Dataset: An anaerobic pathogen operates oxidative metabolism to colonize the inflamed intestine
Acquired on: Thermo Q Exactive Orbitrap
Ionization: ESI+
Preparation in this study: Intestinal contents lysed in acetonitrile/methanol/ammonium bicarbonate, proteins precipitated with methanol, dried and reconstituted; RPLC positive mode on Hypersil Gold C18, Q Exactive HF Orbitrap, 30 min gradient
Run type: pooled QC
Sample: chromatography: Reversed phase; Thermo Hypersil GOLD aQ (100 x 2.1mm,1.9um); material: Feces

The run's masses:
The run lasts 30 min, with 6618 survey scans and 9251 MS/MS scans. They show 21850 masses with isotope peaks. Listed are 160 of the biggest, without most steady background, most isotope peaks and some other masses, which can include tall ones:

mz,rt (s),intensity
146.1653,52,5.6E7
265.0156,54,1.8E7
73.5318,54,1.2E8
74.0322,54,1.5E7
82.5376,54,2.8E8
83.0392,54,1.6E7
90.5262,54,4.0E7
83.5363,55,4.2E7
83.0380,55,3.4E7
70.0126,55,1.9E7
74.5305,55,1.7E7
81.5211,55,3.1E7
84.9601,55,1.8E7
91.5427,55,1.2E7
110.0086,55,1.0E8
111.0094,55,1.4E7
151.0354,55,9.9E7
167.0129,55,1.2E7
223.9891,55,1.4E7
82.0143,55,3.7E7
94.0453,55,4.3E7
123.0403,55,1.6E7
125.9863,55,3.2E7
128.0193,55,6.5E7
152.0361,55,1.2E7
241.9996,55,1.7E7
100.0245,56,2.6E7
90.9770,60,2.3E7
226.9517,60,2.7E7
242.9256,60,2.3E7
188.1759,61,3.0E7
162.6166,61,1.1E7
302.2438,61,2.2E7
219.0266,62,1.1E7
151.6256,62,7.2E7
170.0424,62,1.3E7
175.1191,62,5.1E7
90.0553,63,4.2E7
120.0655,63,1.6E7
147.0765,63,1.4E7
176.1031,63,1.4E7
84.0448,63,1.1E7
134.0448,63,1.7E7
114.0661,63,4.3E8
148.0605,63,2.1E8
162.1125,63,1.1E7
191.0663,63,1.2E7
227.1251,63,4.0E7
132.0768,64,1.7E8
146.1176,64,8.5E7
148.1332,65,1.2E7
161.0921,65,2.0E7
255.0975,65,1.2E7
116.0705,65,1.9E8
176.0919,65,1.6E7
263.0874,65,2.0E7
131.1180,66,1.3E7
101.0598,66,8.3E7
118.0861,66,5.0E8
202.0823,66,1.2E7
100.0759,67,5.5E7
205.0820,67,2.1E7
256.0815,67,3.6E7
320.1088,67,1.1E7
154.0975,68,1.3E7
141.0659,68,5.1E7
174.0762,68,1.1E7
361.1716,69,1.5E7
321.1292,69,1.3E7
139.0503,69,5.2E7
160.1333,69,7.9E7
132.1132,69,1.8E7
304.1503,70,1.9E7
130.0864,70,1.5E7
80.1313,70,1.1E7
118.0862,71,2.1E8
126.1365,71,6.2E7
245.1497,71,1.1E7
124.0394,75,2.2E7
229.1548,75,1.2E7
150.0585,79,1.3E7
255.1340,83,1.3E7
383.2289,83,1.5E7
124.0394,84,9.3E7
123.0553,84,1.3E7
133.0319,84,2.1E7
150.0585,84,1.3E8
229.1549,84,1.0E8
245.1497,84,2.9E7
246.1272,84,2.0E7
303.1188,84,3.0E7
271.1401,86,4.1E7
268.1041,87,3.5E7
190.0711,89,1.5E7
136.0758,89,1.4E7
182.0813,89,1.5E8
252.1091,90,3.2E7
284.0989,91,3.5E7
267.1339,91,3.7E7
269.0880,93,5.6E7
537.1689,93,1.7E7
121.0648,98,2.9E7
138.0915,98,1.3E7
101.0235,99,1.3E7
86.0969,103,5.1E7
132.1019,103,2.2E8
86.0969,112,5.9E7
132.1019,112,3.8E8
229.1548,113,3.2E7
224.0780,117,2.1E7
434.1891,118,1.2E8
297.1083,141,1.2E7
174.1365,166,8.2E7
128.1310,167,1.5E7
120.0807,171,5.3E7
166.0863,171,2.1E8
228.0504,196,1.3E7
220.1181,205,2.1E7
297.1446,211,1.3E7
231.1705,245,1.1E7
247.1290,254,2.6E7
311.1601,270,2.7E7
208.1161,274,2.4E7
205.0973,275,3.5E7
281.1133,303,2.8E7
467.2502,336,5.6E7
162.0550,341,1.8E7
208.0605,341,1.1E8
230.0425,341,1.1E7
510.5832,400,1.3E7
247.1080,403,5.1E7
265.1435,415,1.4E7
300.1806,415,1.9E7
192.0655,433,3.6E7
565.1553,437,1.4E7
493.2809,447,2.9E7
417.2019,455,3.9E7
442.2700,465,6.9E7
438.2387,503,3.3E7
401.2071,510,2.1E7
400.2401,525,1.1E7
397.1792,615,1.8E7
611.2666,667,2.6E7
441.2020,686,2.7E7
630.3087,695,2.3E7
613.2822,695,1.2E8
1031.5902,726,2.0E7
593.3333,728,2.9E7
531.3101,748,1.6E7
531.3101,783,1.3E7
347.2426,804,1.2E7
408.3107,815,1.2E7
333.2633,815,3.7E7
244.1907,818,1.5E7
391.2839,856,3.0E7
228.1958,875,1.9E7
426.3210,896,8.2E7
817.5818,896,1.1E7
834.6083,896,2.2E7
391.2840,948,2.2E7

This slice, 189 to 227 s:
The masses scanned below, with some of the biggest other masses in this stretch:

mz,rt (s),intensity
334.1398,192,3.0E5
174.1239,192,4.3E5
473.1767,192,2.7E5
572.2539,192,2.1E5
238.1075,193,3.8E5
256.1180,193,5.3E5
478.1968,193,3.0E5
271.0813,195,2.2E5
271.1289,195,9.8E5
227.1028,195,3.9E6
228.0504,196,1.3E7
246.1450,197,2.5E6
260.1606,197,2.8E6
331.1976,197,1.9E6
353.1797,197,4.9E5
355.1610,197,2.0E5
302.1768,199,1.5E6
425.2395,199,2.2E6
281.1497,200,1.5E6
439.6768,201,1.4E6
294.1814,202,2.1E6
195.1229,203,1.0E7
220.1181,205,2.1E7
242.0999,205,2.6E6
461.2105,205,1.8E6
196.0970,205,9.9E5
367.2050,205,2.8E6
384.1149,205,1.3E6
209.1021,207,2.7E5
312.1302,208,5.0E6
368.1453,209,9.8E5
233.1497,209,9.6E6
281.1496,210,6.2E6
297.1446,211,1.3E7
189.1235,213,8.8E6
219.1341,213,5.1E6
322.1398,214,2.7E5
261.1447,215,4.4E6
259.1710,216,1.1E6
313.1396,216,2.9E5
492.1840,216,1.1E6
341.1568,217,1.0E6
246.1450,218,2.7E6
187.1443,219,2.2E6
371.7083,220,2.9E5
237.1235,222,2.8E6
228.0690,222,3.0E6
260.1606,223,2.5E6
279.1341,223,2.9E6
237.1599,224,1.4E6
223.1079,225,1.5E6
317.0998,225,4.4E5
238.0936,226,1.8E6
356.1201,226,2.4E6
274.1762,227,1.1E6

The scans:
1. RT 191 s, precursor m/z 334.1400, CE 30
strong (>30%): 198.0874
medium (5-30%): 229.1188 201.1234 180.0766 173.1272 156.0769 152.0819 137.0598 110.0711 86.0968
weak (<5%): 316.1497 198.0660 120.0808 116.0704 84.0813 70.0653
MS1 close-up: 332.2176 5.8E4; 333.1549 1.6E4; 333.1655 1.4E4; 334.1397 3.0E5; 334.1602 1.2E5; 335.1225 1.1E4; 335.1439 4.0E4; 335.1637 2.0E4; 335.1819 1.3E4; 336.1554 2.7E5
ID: Likely formula C16H19N3O5 ([M+H]+, ion C16H20N3O5+).
Annotated peaks: m/z 229.1188 C10H17N2O4+ | m/z 198.0874 C8H12N3O3+ | m/z 180.0766 C8H10N3O2+ | m/z 156.0769 C6H10N3O2+ | m/z 152.0819 C7H10N3O+ | m/z 137.0598 C8H9O2+ | m/z 110.0711 C5H8N3+ | m/z 86.0968 C5H12N+ | m/z 84.0813 C5H10N+ | m/z 70.0653 C4H8N+

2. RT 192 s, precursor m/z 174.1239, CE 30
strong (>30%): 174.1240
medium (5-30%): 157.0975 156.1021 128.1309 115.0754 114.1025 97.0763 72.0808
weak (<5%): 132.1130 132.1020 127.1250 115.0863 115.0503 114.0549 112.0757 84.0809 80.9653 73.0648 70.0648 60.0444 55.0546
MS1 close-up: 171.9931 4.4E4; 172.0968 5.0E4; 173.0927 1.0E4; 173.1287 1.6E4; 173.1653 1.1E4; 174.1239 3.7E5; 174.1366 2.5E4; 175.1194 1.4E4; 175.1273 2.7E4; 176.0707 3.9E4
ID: Likely formula C7H15N3O2 ([M+H]+, ion C7H16N3O2+).
Annotated peaks: m/z 174.1240 C7H16N3O2+ precursor | m/z 157.0975 C7H13N2O2+ | m/z 132.1130 C5H14N3O+ | m/z 132.1020 C6H14NO2+ | m/z 115.0863 C5H11N2O+ | m/z 115.0754 C6H11O2+ | m/z 115.0503 C4H7N2O2+ | m/z 114.1025 C5H12N3+ | m/z 114.0549 C5H8NO2+ | m/z 112.0757 C6H10NO+ | m/z 97.0763 C5H9N2+ | m/z 84.0809 C5H10N+ | m/z 73.0648 C4H9O+ | m/z 72.0808 C4H10N+ | m/z 70.0648 C4H8N+ | m/z 60.0444 C2H6NO+ | m/z 55.0546 C4H7+

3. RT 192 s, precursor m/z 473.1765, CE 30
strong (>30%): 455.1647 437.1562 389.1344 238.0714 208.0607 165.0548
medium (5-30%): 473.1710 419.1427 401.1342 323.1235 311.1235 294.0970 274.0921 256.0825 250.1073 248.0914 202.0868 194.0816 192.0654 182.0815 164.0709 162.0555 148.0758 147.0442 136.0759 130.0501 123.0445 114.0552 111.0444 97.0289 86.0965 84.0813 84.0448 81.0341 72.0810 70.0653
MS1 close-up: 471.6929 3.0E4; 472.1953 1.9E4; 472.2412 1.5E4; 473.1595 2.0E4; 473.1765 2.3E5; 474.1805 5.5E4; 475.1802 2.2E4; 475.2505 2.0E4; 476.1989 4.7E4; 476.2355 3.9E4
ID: Likely formula C20H28N2O11 ([M+H]+, ion C20H29N2O11+). Class: Carboxylic acids and derivatives.
Ranked candidates for C20H28N2O11 [M+H]+: O=C(CCC(NCC(=O)C(O)C(O)C(O)CO)C(=O)O)NC(Cc1ccc(O)cc1)C(=O)O (in silico): 12% | none of these: 88%
Annotated peaks: m/z 437.1562 C20H25N2O9+ | m/z 419.1427 C17H25NO11+• | m/z 401.1342 C20H21N2O7+ | m/z 389.1344 C19H21N2O7+ | m/z 323.1235 C15H19N2O6+ | m/z 311.1235 C14H19N2O6+ | m/z 294.0970 C14H16NO6+ | m/z 274.0921 C11H16NO7+ | m/z 256.0825 C11H14NO6+ | m/z 250.1073 C13H16NO4+ | m/z 248.0914 C13H14NO4+ | m/z 238.0714 C11H12NO5+ | m/z 208.0607 C10H10NO4+ | m/z 202.0868 C12H12NO2+ | m/z 194.0816 C10H12NO3+ | m/z 192.0654 C10H10NO3+ | m/z 182.0815 C9H12NO3+ | m/z 165.0548 C9H9O3+ | m/z 164.0709 C9H10NO2+ | m/z 162.0555 C9H8NO2+ | m/z 148.0758 C9H10NO+ | m/z 147.0442 C9H7O2+ | m/z 136.0759 C8H10NO+ | m/z 130.0501 C5H8NO3+ | m/z 123.0445 C7H7O2+ | m/z 114.0552 C5H8NO2+ | m/z 111.0444 C6H7O2+ | m/z 97.0289 C5H5O2+ | m/z 86.0965 C5H12N+ | m/z 84.0813 C5H10N+ | m/z 84.0448 C4H6NO+ | m/z 81.0341 C5H5O+ | m/z 72.0810 C4H10N+ | m/z 70.0653 C4H8N+

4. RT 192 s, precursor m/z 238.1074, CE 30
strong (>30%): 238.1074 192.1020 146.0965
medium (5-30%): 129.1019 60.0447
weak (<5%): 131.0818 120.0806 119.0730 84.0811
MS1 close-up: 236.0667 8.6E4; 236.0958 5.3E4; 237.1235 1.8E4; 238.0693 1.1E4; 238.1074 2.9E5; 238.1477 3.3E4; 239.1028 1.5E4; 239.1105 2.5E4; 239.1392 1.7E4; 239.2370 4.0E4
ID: Likely formula C12H15NO4 ([M+H]+, ion C12H16NO4+).
Annotated peaks: m/z 238.1074 C12H16NO4+ precursor | m/z 192.1020 C11H14NO2+ | m/z 146.0965 C10H12N+ | m/z 84.0811 C5H10N+ | m/z 60.0447 C2H6NO+

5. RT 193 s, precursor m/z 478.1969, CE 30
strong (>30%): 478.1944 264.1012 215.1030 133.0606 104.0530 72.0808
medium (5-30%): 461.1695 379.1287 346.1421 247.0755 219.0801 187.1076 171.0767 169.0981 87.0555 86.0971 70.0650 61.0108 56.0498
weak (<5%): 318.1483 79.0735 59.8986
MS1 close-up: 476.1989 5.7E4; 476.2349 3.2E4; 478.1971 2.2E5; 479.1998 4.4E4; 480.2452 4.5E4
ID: Likely formula C18H31N5O8S ([M+H]+, ion C18H32N5O8S+). Class: Polypeptides.
Ranked candidates for C18H31N5O8S [M+H]+: CSCCC(NC(=O)C(CC(=O)O)NC(=O)C(N)C(C)C)C(=O)NC(CC(N)=O)C(=O)O (in silico): 13% | none of these: 87%
Annotated peaks: m/z 478.1944 C18H32N5O8S+ precursor | m/z 461.1695 C18H29N4O8S+ | m/z 379.1287 C13H23N4O7S+ | m/z 318.1483 C13H24N3O4S+ | m/z 215.1030 C9H15N2O4+ | m/z 187.1076 C8H15N2O3+ | m/z 171.0767 C7H11N2O3+ | m/z 169.0981 C8H13N2O2+ | m/z 133.0606 C4H9N2O3+ | m/z 104.0530 C4H10NS+ | m/z 87.0555 C3H7N2O+ | m/z 86.0971 C5H12N+ | m/z 72.0808 C4H10N+ | m/z 70.0650 C4H8N+ | m/z 61.0108 C2H5S+ | m/z 56.0498 C3H6N+

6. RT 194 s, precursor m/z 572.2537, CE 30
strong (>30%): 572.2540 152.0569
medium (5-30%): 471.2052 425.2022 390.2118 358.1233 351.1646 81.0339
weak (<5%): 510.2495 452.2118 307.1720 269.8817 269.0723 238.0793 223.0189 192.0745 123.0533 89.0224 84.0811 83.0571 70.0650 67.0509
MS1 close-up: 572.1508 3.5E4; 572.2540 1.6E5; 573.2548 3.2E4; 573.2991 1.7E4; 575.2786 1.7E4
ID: Likely formula C22H39N5O11 ([M+Na]+, ion C22H39N5NaO11+). Another ion of the same compound would help confirm this.
Annotated peaks: m/z 572.2540 C22H39N5NaO11+ precursor | m/z 471.2052 C18H32N4NaO9+ | m/z 358.1233 C12H21N3NaO8+ | m/z 269.0723 C6H13N4O8+ | m/z 192.0745 C7H11N3NaO2+ | m/z 152.0569 C5H6N5O+ | m/z 123.0533 C4H8N2NaO+ | m/z 84.0811 C5H10N+ | m/z 81.0339 C5H5O+

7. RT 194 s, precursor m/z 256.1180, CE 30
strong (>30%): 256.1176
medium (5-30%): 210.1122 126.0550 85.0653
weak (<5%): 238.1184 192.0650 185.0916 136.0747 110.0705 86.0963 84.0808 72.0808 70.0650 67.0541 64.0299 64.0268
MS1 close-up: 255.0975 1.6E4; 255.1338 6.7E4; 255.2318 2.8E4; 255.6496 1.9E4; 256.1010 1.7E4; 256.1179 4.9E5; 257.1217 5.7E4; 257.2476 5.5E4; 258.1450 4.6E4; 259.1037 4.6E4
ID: Likely formula C12H17NO5 ([M+H]+, ion C12H18NO5+).
Annotated peaks: m/z 256.1176 C12H18NO5+ precursor | m/z 210.1122 C11H16NO3+ | m/z 192.0650 C10H10NO3+ | m/z 126.0550 C6H8NO2+ | m/z 85.0653 C5H9O+ | m/z 84.0808 C5H10N+ | m/z 72.0808 C4H10N+ | m/z 70.0650 C4H8N+ | m/z 67.0541 C5H7+

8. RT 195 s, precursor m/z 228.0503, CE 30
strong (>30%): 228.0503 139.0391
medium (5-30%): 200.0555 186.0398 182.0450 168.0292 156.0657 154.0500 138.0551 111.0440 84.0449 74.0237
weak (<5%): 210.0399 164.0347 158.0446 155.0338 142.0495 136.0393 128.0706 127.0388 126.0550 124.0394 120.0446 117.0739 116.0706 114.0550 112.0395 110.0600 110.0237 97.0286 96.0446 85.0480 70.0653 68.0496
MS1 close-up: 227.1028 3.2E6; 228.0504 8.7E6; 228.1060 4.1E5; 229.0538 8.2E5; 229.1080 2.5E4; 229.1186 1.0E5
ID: Likely formula C9H9NO6 ([M+H]+, ion C9H10NO6+).
Annotated peaks: m/z 228.0503 C9H10NO6+ precursor | m/z 200.0555 C8H10NO5+ | m/z 186.0398 C7H8NO5+ | m/z 182.0450 C8H8NO4+ | m/z 168.0292 C7H6NO4+ | m/z 156.0657 C7H10NO3+ | m/z 154.0500 C7H8NO3+ | m/z 139.0391 C7H7O3+ | m/z 138.0551 C7H8NO2+ | m/z 127.0388 C6H7O3+ | m/z 124.0394 C6H6NO2+ | m/z 114.0550 C5H8NO2+ | m/z 111.0440 C6H7O2+ | m/z 110.0600 C6H8NO+ | m/z 96.0446 C5H6NO+ | m/z 84.0449 C4H6NO+ | m/z 74.0237 C2H4NO2+ | m/z 68.0496 C4H6N+

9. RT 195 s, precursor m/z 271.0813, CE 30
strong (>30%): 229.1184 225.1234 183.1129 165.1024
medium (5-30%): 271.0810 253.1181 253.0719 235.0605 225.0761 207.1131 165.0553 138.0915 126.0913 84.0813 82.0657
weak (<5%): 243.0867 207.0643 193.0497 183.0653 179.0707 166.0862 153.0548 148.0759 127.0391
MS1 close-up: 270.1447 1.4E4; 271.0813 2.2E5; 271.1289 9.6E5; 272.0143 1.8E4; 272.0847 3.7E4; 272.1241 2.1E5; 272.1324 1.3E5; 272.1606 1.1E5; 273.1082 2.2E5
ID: Fragments with one fitting formula: 84.0813 C5H10N+, 82.0657 C5H8N+. Often a marker: 84.0813 (lysine or pipecolate immonium); isomers are possible. The spectrum may be mixed.

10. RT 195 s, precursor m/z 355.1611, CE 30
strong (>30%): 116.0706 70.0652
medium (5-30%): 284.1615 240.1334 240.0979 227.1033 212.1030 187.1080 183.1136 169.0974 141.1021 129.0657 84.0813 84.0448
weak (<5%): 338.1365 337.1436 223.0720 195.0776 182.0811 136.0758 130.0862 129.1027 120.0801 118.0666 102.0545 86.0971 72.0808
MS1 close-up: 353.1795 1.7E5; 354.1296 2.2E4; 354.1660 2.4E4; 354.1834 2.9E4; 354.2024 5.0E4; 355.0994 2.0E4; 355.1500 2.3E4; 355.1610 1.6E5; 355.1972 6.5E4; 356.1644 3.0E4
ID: Likely formula C15H22N4O6 ([M+H]+, ion C15H23N4O6+). Class: Polypeptides.
Ranked candidates for C15H22N4O6 [M+H]+: NC(=O)CCC(NC(=O)C1CCC(=O)N1)C(=O)N1CCCC1C(=O)O (in silico): 22% | none of these: 78%
Annotated peaks: m/z 284.1615 C13H22N3O4+ | m/z 240.0979 C10H14N3O4+ | m/z 227.1033 C10H15N2O4+ | m/z 212.1030 C9H14N3O3+ | m/z 187.1080 C8H15N2O3+ | m/z 183.1136 C9H15N2O2+ | m/z 169.0974 C8H13N2O2+ | m/z 141.1021 C7H13N2O+ | m/z 136.0758 C8H10NO+ | m/z 129.0657 C5H9N2O2+ | m/z 116.0706 C5H10NO2+ | m/z 84.0813 C5H10N+ | m/z 84.0448 C4H6NO+ | m/z 72.0808 C4H10N+ | m/z 70.0652 C4H8N+

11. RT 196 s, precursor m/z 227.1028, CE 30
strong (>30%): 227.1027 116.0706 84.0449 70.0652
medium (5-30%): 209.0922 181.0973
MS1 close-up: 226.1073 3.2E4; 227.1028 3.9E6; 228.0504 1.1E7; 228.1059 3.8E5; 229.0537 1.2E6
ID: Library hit: PyroGlu-Pro; C10H14N2O4; [M+H]+; C1CCC(C(=O)O)N1C(=O)C1CCC(=O)N1.
Annotated peaks: m/z 227.1027 C10H15N2O4+ precursor | m/z 209.0922 C10H13N2O3+ | m/z 181.0973 C9H13N2O2+ | m/z 116.0706 C5H10NO2+ | m/z 84.0449 C4H6NO+ (*C1CCC(=O)N1) | m/z 70.0652 C4H8N+ pyrrolinium (proline/pyrrolidine immonium)

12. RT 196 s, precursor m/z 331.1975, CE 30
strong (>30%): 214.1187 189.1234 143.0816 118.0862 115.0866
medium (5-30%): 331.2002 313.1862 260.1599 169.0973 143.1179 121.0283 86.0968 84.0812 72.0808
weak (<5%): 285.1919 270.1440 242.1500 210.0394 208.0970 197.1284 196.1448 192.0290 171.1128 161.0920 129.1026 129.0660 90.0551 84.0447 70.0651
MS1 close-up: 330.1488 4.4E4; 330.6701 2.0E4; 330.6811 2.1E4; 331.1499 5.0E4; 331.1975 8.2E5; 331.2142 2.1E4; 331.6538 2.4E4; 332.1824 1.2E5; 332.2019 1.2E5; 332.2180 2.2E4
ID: Likely formula C14H26N4O5 ([M+H]+, ion C14H27N4O5+).
Ranked candidates for C14H26N4O5 [M+H]+: CC(N)C(=O)NC(C)C(=O)NC(C)C(=O)NC(C(=O)O)C(C)C: 44% | none of these: 56%
Annotated peaks: m/z 331.2002 C14H27N4O5+ precursor | m/z 313.1862 C14H25N4O4+ | m/z 260.1599 C11H22N3O4+ | m/z 214.1187 C9H16N3O3+ | m/z 197.1284 C10H17N2O2+ | m/z 189.1234 C8H17N2O3+ | m/z 171.1128 C8H15N2O2+ | m/z 169.0973 C8H13N2O2+ | m/z 143.1179 C7H15N2O+ | m/z 143.0816 C6H11N2O2+ | m/z 121.0283 C7H5O2+ | m/z 118.0862 C5H12NO2+ | m/z 115.0866 C5H11N2O+ | m/z 86.0968 C5H12N+ | m/z 84.0812 C5H10N+ | m/z 72.0808 C4H10N+

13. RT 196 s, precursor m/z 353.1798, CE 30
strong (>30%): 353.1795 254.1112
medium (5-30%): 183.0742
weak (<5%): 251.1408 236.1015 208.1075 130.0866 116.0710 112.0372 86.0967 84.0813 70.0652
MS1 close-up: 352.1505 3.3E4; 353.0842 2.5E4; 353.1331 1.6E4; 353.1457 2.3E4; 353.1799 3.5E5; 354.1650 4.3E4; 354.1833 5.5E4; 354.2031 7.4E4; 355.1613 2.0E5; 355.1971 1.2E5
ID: Appears at about the same time as scan 12, and the two masses fit one molecule, C14H26N4O5, as [M+H]+ there and [M+Na]+ here. [M+Na]+ of C14H26N4O5; a weak lead is CC(N)C(=O)NC(C)C(=O)NC(C)C(=O)NC(C(=O)O)C(C)C or something close to it. Class: Polypeptides.
Annotated peaks: m/z 353.1795 C14H26N4NaO5+ precursor | m/z 254.1112 C9H17N3NaO4+ | m/z 183.0742 C6H12N2NaO3+ | m/z 112.0372 C3H7NNaO2+ | m/z 84.0813 C5H10N+ | m/z 70.0652 C4H8N+

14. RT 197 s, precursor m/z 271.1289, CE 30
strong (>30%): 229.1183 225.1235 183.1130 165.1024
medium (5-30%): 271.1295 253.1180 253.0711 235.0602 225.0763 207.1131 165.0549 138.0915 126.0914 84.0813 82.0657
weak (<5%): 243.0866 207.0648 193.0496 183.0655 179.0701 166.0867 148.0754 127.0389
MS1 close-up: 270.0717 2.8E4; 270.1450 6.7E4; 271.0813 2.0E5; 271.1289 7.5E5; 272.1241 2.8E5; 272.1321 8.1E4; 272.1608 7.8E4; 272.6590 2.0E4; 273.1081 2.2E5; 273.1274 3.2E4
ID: Likely formula C12H18N2O5 ([M+H]+, ion C12H19N2O5+).
Annotated peaks: m/z 271.1295 C12H19N2O5+ precursor | m/z 253.1180 C12H17N2O4+ | m/z 229.1183 C10H17N2O4+ | m/z 225.1235 C11H17N2O3+ | m/z 225.0763 C11H13O5+ | m/z 207.1131 C11H15N2O2+ | m/z 207.0648 C11H11O4+ | m/z 183.1130 C9H15N2O2+ | m/z 183.0655 C9H11O4+ | m/z 165.1024 C9H13N2O+ | m/z 165.0549 C9H9O3+ | m/z 148.0754 C9H10NO+ | m/z 138.0915 C8H12NO+ | m/z 126.0914 C7H12NO+ | m/z 84.0813 C5H10N+ | m/z 82.0657 C5H8N+

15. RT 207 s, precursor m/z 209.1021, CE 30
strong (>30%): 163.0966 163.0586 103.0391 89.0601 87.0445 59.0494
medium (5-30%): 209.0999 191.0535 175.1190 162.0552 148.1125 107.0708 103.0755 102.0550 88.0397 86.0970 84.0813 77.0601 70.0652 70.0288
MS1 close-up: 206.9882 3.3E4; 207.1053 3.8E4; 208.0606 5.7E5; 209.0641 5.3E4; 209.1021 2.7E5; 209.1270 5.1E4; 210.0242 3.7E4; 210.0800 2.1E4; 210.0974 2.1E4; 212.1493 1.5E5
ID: Neutral losses: CH2O2 to 163.0966, C5H8O4 to 77.0601. Fragments with one fitting formula: 163.0966 C7H15O4+, 107.0708 C4H11O3+, 103.0755 C5H11O2+, 103.0391 C4H7O3+, 102.0550 C4H8NO2+, 89.0601 C4H9O2+, 88.0397 C3H6NO2+, 87.0445 C4H7O2+, 86.0970 C5H12N+, 84.0813 C5H10N+, 77.0601 C3H9O2+, 70.0652 C4H8N+, 70.0288 C3H4NO+, 59.0494 C3H7O+. Often a marker: 89.0601 (polyethylene glycol unit), 86.0970 (leucine or isoleucine immonium), 84.0813 (lysine or pipecolate immonium); isomers are possible.

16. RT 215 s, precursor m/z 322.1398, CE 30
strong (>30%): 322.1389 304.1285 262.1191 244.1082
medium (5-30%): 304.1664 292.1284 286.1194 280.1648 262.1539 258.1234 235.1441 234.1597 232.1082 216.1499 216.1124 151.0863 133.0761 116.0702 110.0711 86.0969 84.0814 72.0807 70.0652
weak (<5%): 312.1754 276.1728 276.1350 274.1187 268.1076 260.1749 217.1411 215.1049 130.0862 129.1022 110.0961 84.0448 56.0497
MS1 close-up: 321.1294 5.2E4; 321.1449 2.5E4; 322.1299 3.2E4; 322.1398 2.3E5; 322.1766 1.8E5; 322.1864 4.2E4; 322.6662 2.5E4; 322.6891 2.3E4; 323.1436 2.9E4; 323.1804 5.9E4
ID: Likely formula C15H19N3O5 ([M+H]+, ion C15H20N3O5+). The spectrum may be mixed.
Annotated peaks: m/z 322.1389 C15H20N3O5+ precursor | m/z 304.1285 C15H18N3O4+ | m/z 286.1194 C15H16N3O3+ | m/z 276.1350 C14H18N3O3+ | m/z 268.1076 C15H14N3O2+ | m/z 262.1191 C13H16N3O3+ | m/z 258.1234 C14H16N3O2+ | m/z 244.1082 C13H14N3O2+ | m/z 235.1441 C13H19N2O2+ | m/z 234.1597 C13H20N3O+ | m/z 232.1082 C12H14N3O2+ | m/z 216.1499 C13H18N3+ | m/z 216.1124 C12H14N3O+ | m/z 151.0863 C8H11N2O+ | m/z 133.0761 C8H9N2+ | m/z 130.0862 C6H12NO2+ | m/z 116.0702 C5H10NO2+ | m/z 110.0711 C5H8N3+ | m/z 86.0969 C5H12N+ | m/z 84.0814 C5H10N+ | m/z 72.0807 C4H10N+ | m/z 70.0652 C4H8N+

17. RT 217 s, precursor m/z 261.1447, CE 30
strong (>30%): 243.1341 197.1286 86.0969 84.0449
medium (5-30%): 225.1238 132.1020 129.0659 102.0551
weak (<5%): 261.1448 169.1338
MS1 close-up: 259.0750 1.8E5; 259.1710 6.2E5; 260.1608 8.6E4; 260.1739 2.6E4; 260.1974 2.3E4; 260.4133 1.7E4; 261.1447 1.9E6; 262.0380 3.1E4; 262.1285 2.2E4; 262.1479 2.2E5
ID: [M+H]+ of C11H20N2O5; a weak lead is Glu-Leu, CC(C)CC(NC(=O)C(N)CCC(=O)O)C(=O)O or something close to it.
Ranked candidates for C11H20N2O5 [M+H]+: Glu-Leu, CC(C)CC(NC(=O)C(N)CCC(=O)O)C(=O)O: 17% | glutamylisoleucine, CCC(C)C(NC(=O)C(N)CCC(=O)O)C(=O)O: 14% | gamma-Glutamylleucine, CC(C)CC(NC(=O)CCC(N)C(=O)O)C(=O)O: 5% | none of these: 64%
Annotated peaks: m/z 261.1448 C11H21N2O5+ precursor | m/z 243.1341 C11H19N2O4+ | m/z 225.1238 C11H17N2O3+ | m/z 197.1286 C10H17N2O2+ | m/z 132.1020 C6H14NO2+ | m/z 129.0659 C5H9N2O2+ | m/z 102.0551 C4H8NO2+ | m/z 86.0969 C5H12N+ | m/z 84.0449 C4H6NO+

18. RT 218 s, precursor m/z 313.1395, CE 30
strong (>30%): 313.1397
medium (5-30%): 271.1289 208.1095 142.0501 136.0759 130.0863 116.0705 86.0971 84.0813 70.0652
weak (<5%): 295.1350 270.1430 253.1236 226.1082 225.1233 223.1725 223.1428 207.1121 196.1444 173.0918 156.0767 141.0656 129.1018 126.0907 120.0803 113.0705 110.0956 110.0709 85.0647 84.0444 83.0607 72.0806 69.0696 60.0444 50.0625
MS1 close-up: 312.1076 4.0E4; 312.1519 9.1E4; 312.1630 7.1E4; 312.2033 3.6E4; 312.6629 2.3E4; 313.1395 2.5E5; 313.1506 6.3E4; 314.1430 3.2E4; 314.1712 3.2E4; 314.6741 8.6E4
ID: Ion formula probably C14H21N2O6+. Another ion of the same compound would help confirm this.
Annotated peaks: m/z 313.1397 C14H21N2O6+ precursor | m/z 271.1289 C12H19N2O5+ | m/z 226.1082 C11H16NO4+ | m/z 225.1233 C11H17N2O3+ | m/z 208.1095 C12H16O3+• | m/z 207.1121 C11H15N2O2+ | m/z 173.0918 C7H13N2O3+ | m/z 142.0501 C6H8NO3+ | m/z 141.0656 C6H9N2O2+ | m/z 136.0759 C8H10NO+ | m/z 130.0863 C6H12NO2+ | m/z 129.1018 C6H13N2O+ | m/z 126.0907 C7H12NO+ | m/z 120.0803 C8H10N+ | m/z 116.0705 C5H10NO2+ | m/z 113.0705 C5H9N2O+ | m/z 110.0956 C7H12N+ | m/z 86.0971 C5H12N+ | m/z 85.0647 C5H9O+ | m/z 84.0813 C5H10N+ | m/z 84.0444 C4H6NO+ | m/z 83.0607 C4H7N2+ | m/z 72.0806 C4H10N+ | m/z 70.0652 C4H8N+ | m/z 69.0696 C5H9+ | m/z 60.0444 C2H6NO+

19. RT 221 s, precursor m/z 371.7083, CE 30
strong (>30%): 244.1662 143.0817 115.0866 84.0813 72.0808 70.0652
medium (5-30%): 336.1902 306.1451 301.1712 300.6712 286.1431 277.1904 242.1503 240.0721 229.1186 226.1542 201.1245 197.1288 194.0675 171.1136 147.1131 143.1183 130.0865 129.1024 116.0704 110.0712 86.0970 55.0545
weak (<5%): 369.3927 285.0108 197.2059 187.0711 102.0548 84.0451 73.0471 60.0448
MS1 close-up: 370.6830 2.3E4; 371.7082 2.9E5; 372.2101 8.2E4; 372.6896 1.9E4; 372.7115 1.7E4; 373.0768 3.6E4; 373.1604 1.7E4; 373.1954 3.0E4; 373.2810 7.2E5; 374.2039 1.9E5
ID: Fragments with one fitting formula: 147.1131 C6H15N2O2+, 143.1183 C7H15N2O+, 143.0817 C6H11N2O2+, 130.0865 C6H12NO2+, 129.1024 C6H13N2O+, 116.0704 C5H10NO2+, 115.0866 C5H11N2O+, 110.0712 C5H8N3+, 86.0970 C5H12N+, 84.0813 C5H10N+, 72.0808 C4H10N+, 70.0652 C4H8N+, 55.0545 C4H7+. Often a marker: 86.0970 (leucine or isoleucine immonium), 84.0813 (lysine or pipecolate immonium), 70.0652 (proline immonium); isomers are possible.

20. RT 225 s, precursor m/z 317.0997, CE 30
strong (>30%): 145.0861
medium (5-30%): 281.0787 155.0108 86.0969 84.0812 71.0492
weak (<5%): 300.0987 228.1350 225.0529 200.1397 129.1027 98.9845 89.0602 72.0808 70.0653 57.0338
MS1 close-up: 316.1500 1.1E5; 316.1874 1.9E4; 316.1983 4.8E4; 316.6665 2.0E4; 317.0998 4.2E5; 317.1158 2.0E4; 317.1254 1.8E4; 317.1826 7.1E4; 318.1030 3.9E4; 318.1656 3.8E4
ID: Fragments with one fitting formula: 145.0861 C7H13O3+, 86.0969 C5H12N+, 84.0812 C5H10N+, 71.0492 C4H7O+. Often a marker: 86.0969 (leucine or isoleucine immonium); isomers are possible.

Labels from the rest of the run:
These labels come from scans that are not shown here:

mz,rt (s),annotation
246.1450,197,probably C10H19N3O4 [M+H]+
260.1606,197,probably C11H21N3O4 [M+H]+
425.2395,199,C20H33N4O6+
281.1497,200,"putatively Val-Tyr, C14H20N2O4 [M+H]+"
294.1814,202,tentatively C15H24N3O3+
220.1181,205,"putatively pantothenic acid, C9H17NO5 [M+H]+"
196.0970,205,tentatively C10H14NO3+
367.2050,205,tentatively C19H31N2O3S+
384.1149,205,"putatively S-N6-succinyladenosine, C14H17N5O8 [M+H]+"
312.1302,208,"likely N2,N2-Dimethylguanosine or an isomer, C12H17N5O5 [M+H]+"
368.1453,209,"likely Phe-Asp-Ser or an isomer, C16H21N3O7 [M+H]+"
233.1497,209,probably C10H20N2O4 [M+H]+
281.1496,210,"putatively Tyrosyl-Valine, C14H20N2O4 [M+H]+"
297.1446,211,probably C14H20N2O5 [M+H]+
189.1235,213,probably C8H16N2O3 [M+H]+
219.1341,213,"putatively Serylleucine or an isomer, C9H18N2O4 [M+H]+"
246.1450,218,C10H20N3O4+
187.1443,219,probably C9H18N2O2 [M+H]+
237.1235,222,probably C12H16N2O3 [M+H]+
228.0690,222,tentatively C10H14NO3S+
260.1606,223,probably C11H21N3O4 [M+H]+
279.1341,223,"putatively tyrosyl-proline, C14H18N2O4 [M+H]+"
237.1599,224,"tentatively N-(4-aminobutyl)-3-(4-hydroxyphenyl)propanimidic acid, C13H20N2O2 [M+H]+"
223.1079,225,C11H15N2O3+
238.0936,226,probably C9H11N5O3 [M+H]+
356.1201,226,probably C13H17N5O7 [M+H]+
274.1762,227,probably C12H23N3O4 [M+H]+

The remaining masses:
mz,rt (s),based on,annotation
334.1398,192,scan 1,probably C16H19N3O5 [M+H]+
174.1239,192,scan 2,probably C7H15N3O2 [M+H]+
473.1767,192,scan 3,probably C20H28N2O11 [M+H]+
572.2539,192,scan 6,probably C22H39N5O11 [M+Na]+
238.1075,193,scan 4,probably C12H15NO4 [M+H]+
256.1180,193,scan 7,probably C12H17NO5 [M+H]+
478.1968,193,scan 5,probably C18H31N5O8S [M+H]+
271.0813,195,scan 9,no label
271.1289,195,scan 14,probably C12H18N2O5 [M+H]+
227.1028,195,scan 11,"putatively PyroGlu-Pro, C10H14N2O4 [M+H]+"
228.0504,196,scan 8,probably C9H9NO6 [M+H]+
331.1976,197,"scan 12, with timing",probably [M+H]+ of the molecule that gives 353.1797 (C14H26N4O5)
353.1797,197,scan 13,"tentatively CC(N)C(=O)NC(C)C(=O)NC(C)C(=O)NC(C(=O)O)C(C)C or an isomer, C14H26N4O5 [M+Na]+"
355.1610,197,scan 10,probably C15H22N4O6 [M+H]+
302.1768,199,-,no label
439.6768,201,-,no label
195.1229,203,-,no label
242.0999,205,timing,probably [M+Na]+ of the molecule that gives 220.1181 (putatively pantothenic acid)
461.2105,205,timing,probably [2M+Na]+ of the molecule that gives 220.1181 (putatively pantothenic acid)
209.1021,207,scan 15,no label
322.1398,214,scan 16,probably C15H19N3O5 [M+H]+ (the spectrum may be mixed)
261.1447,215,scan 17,"tentatively Glu-Leu or an isomer, C11H20N2O5 [M+H]+"
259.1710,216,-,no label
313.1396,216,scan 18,tentatively C14H21N2O6+
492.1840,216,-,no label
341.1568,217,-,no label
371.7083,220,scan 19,no label
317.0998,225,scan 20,no label

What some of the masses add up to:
- At 197 s, 2 masses probably come from one molecule, tentatively CC(N)C(=O)NC(C)C(=O)NC(C)C(=O)NC(C(=O)O)C(C)C or an isomer (C14H26N4O5): 353.1797 [M+Na]+ and 331.1976 [M+H]+.
- At 205 s, 3 masses probably come from one molecule, putatively pantothenic acid (C9H17NO5): 220.1181 [M+H]+, 242.0999 [M+Na]+ and 461.2105 [2M+Na]+.